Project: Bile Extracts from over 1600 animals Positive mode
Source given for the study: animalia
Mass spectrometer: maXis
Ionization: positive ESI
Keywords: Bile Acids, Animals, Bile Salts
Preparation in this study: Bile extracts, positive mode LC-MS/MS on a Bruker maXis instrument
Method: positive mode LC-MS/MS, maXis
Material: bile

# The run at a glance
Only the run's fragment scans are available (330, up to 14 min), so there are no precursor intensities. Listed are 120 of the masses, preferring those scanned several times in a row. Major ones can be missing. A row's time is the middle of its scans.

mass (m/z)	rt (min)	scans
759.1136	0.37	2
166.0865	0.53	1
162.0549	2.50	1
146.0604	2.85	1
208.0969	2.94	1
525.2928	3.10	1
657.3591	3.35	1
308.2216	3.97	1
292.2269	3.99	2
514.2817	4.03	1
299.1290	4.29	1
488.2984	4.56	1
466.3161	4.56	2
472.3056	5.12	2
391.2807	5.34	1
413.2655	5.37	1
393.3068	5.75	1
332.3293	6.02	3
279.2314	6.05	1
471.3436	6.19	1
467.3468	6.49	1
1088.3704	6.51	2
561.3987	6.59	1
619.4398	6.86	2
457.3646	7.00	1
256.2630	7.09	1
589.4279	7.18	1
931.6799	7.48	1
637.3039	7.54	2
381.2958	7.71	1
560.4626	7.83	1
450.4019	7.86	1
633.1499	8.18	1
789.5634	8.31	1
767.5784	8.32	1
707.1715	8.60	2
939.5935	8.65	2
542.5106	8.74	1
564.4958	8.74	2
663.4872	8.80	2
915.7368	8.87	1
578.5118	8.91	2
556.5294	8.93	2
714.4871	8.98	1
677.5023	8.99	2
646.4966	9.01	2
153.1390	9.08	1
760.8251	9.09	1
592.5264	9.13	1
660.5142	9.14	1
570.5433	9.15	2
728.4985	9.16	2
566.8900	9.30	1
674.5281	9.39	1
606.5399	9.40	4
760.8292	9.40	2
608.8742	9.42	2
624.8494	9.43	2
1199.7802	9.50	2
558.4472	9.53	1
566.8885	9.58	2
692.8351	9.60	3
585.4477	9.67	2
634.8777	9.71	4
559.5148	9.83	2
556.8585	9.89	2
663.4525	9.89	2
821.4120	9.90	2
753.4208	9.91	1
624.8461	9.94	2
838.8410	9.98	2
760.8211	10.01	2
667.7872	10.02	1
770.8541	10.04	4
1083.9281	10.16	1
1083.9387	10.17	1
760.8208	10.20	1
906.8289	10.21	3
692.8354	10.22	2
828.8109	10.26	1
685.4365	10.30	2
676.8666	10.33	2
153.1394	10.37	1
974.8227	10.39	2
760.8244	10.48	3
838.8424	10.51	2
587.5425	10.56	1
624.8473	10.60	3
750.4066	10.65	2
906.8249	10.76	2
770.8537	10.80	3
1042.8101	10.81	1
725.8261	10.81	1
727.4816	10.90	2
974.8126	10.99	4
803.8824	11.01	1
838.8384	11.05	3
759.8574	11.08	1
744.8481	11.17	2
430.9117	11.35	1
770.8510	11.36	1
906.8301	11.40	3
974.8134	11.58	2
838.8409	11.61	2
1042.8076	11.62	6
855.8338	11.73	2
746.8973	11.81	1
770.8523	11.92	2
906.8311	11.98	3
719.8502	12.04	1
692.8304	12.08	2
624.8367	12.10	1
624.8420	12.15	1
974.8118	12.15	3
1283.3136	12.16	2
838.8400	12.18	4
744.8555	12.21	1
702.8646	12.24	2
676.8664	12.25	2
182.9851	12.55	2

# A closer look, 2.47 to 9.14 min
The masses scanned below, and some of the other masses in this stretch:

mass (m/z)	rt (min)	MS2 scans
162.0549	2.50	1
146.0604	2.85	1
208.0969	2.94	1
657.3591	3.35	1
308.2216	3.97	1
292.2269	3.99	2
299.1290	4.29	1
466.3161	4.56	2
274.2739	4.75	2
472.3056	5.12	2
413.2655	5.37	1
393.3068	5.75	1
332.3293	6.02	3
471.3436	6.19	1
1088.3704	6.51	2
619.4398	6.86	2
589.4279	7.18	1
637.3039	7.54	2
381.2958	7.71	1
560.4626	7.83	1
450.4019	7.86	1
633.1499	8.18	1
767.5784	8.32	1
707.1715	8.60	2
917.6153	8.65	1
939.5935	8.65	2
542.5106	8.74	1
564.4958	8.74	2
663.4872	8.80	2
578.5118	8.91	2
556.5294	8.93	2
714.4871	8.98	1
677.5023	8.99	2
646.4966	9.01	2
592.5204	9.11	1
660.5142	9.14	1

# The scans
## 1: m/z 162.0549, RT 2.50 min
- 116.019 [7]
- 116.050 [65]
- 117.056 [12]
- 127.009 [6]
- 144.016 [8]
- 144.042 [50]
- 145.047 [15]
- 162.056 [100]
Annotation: Ion formula probably C9H8NO2+. Possibly formed in the source.

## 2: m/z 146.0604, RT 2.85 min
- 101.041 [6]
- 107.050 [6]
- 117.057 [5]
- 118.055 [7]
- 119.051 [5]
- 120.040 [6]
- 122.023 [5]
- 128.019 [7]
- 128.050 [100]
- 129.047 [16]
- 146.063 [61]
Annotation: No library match. Formula candidates: C9H8NO+ 0.93. If right, neutral C9H7NO, [M+H]+. Assuming C9H8NO+: assigned product ions: 128.050 C9H6N+, 107.050 C7H7O+. Losses from the precursor: H2O to 128.050.

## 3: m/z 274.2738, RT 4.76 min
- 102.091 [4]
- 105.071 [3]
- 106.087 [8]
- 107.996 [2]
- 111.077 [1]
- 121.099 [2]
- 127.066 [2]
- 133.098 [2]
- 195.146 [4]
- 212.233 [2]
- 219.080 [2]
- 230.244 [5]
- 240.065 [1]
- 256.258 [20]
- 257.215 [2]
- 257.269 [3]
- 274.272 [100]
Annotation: Ion formula C16H36NO2+; adduct and structure open. This scan alone may not settle the call.

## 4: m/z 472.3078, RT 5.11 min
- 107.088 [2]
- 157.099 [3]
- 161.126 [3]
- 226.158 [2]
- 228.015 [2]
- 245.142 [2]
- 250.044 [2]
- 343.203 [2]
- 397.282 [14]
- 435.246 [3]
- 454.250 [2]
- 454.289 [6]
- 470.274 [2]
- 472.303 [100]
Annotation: Ion formula probably C28H42NO5+. This scan alone may not settle the call.

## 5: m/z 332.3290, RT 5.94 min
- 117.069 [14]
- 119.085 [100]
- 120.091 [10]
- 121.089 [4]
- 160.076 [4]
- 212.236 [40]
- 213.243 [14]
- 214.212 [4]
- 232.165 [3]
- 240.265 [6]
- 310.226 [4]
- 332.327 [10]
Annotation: Tentatively dodecyl-[(4-ethylphenyl)methyl]-dimethylazanium, CCCCCCCCCCCC[N+](C)(C)Cc1ccc(CC)cc1 or a related isomer (C23H42N, [M]+). Class: Benzene and substituted derivatives.
Annotated peaks: 212.236 C14H30N+; 119.085 C9H11+; 117.069 C9H9+

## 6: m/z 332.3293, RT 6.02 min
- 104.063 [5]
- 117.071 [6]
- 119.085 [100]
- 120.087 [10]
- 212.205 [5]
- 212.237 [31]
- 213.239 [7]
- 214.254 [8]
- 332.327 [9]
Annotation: Likely dodecyl-[(4-ethylphenyl)methyl]-dimethylazanium, CCCCCCCCCCCC[N+](C)(C)Cc1ccc(CC)cc1 or a close isomer (C23H42N, [M]+). Class: Benzene and substituted derivatives.
Annotated peaks: 214.254 C14H32N+; 212.237 C14H30N+; 119.085 C9H11+; 117.071 C9H9+

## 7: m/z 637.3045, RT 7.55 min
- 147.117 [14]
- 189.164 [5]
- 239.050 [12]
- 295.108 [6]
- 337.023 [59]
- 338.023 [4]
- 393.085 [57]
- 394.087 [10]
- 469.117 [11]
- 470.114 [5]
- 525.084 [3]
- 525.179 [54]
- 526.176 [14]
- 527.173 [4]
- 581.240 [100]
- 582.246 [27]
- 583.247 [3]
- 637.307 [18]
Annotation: Ion formula probably C33H51O8P2+.
Annotated peaks: 637.307 C33H51O8P2+ (precursor); 581.240 C29H43O8P2+ loss of C4H8; 525.179 C25H35O8P2+; 469.117 C21H27O8P2+; 393.085 C15H23O8P2+; 189.164 C14H21+; 147.117 C11H15+
Candidates for C33H50O8P2 [M+H]+, with the chance of each: CC(C)(C)c1ccc(OP2(=O)OCC3(CO2)COP(=O)(Oc2ccc(C(C)(C)C)cc2C(C)(C)C)OC3)c(C(C)(C)C)c1, p=0.47; something else, p=0.53

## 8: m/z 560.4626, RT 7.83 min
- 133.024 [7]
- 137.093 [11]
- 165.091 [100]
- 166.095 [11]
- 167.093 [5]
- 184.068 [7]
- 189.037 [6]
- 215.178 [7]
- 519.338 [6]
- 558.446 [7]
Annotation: Ion formula probably C35H62NO4+.
Annotated peaks: 215.178 C16H23+; 165.091 C10H13O2+
Candidates for C35H58O4 [M+NH4]+, with the chance of each: C=C(C)CCOC(=O)Oc1c(C)c(C)c2c(c1C)CCC(C)(CCCC(C)CCCC(C)CCCC(C)C)O2, p=0.16; CCC(=O)CCC(=O)Oc1c(C)c(C)c2c(c1C)CCC(C)(CCCC(C)CCCC(C)CCCC(C)C)O2, p=0.05; something else, p=0.79

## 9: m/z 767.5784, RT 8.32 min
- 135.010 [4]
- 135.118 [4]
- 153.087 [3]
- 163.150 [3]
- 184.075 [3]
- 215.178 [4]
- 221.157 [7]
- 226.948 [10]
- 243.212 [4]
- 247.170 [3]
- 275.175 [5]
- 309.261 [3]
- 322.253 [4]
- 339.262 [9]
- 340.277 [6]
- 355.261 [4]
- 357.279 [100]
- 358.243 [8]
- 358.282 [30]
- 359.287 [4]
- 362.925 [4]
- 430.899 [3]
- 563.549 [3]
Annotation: Likely CC(CCC(=O)OC1CCC2(C)C(C1)CC(O)C1C2CCC2(C)C(C(C)CCC(=O)O)CCC12)C1CCC2C3CC(O)C4CC(O)CCC4(C)C3CCC12C or a close isomer (C48H78O7, [M+H]+). Class: Steroids and steroid derivatives. This scan alone may not settle the call.
Annotated peaks: 357.279 C24H37O2+

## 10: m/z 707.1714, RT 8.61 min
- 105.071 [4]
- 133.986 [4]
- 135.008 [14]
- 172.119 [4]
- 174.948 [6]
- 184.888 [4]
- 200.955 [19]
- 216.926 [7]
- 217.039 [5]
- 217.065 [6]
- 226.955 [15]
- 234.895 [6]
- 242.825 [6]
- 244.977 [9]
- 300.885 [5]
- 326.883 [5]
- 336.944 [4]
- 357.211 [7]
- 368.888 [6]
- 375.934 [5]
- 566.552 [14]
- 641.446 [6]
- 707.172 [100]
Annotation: Likely siloxane background ion. This scan alone may not settle the call.

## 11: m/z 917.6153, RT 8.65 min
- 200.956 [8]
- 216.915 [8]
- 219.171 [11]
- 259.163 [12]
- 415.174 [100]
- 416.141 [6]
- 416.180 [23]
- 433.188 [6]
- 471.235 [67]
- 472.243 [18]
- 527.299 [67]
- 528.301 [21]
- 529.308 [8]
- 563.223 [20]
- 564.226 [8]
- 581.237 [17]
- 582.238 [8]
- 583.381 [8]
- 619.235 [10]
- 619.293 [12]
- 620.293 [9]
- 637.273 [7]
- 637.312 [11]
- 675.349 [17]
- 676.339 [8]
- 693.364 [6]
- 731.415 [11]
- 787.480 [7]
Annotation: Tentatively CC(C)(C)c1cc(CCC(=O)OCC(CO)(COC(=O)CCc2cc(C(C)(C)C)c(O)c(C(C)(C)C)c2)COC(=O)CCc2cc(C(C)(C)C)c(O)c(C(C)(C)C)c2)cc(C(C)(C)C)c1O (C56H84O10, [M+H]+).
Annotated peaks: 787.480 C48H67O9+; 731.415 C44H59O9+; 693.364 C40H53O10+; 675.349 C40H51O9+; 619.293 C36H43O9+; 581.237 C32H37O10+; 563.223 C32H35O9+; 527.299 C31H43O7+; 433.188 C23H29O8+; 415.174 C23H27O7+
Candidates for C56H84O10 [M+H]+, with the chance of each: CC(C)(C)c1cc(CCC(=O)OCC(CO)(COC(=O)CCc2cc(C(C)(C)C)c(O)c(C(C)(C)C)c2)COC(=O)CCc2cc(C(C)(C)C)c(O)c(C(C)(C)C)c2)cc(C(C)(C)C)c1O, p=0.69; something else, p=0.31

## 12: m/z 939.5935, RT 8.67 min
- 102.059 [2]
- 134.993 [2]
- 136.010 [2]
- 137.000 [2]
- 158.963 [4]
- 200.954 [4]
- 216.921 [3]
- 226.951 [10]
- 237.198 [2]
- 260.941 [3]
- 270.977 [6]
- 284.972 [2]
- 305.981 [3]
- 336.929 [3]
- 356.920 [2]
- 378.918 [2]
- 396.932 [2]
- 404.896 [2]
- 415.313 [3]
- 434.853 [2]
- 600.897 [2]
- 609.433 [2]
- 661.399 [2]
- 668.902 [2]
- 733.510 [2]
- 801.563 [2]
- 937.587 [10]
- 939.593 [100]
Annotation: Elutes with scan 11, and together they fit one molecule, C56H84O10, as [M+H]+ there and [M+Na]+ here. Without that clue: Ion formula probably C51H88O13P+. This scan alone may not settle the call.

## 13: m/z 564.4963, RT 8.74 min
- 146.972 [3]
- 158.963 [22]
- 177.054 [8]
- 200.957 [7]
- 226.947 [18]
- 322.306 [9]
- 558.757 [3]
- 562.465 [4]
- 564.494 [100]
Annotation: Ion formula probably C33H67NNaO4+. This ion alone may not settle the call.

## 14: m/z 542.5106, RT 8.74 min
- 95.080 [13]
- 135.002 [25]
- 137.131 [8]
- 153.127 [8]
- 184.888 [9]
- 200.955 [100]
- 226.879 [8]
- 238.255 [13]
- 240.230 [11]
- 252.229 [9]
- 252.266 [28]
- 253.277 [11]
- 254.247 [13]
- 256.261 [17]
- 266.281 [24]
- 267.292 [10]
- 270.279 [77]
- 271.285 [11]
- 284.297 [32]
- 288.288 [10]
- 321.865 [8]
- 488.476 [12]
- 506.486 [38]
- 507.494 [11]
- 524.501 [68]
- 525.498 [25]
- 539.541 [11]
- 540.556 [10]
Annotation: Ion formula probably C33H68NO4+.

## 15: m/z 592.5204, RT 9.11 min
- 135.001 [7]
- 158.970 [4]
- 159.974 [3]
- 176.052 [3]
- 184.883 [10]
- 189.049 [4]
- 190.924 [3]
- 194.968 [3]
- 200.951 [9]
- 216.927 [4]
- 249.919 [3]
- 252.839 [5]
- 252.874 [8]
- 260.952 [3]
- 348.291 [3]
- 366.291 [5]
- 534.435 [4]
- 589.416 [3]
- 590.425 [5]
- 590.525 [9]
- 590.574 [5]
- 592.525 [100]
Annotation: Ion formula probably C35H71NNaO4+. This ion alone may not settle the call.

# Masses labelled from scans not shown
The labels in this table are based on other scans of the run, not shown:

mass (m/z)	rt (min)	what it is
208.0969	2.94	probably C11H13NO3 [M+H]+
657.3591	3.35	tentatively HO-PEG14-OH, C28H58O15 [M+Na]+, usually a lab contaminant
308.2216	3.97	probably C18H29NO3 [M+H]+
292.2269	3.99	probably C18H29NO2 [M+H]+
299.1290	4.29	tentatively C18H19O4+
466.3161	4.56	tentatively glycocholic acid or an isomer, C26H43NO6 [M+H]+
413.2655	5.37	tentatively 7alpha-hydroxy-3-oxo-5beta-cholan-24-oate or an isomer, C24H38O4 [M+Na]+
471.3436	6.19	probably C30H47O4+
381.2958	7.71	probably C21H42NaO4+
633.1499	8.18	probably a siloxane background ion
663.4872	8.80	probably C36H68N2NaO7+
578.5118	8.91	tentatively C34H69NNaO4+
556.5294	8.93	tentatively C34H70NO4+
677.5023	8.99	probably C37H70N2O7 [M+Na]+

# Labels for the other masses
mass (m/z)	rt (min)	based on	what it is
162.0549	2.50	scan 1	tentatively C9H8NO2+
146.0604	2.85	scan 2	unlabelled
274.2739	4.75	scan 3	probably C16H36NO2+
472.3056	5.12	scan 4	tentatively C28H42NO5+
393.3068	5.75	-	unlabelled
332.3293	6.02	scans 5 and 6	likely dodecyl-[(4-ethylphenyl)methyl]-dimethylazanium or an isomer, C23H42N [M]+, usually a lab contaminant
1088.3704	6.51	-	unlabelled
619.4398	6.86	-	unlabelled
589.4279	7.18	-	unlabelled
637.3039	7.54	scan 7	tentatively C33H51O8P2+
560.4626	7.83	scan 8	tentatively C35H62NO4+
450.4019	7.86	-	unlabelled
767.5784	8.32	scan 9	likely CC(CCC(=O)OC1CCC2(C)C(C1)CC(O)C1C2CCC2(C)C(C(C)CCC(=O)O)CCC12)C1CCC2C3CC(O)C4CC(O)CCC4(C)C3CCC12C or an isomer, C48H78O7 [M+H]+
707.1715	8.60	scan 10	probably a siloxane background ion
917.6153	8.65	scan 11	tentatively CC(C)(C)c1cc(CCC(=O)OCC(CO)(COC(=O)CCc2cc(C(C)(C)C)c(O)c(C(C)(C)C)c2)COC(=O)CCc2cc(C(C)(C)C)c(O)c(C(C)(C)C)c2)cc(C(C)(C)C)c1O, C56H84O10 [M+H]+, usually a lab contaminant
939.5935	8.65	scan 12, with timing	tentatively C51H88O13P+, though it may just be [M+Na]+ of the molecule that gives 917.6153 (C56H84O10), usually a lab contaminant
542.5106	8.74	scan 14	tentatively C33H68NO4+
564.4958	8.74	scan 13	tentatively C33H67NNaO4+
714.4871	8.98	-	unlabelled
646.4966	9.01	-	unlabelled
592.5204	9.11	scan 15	tentatively C35H71NNaO4+
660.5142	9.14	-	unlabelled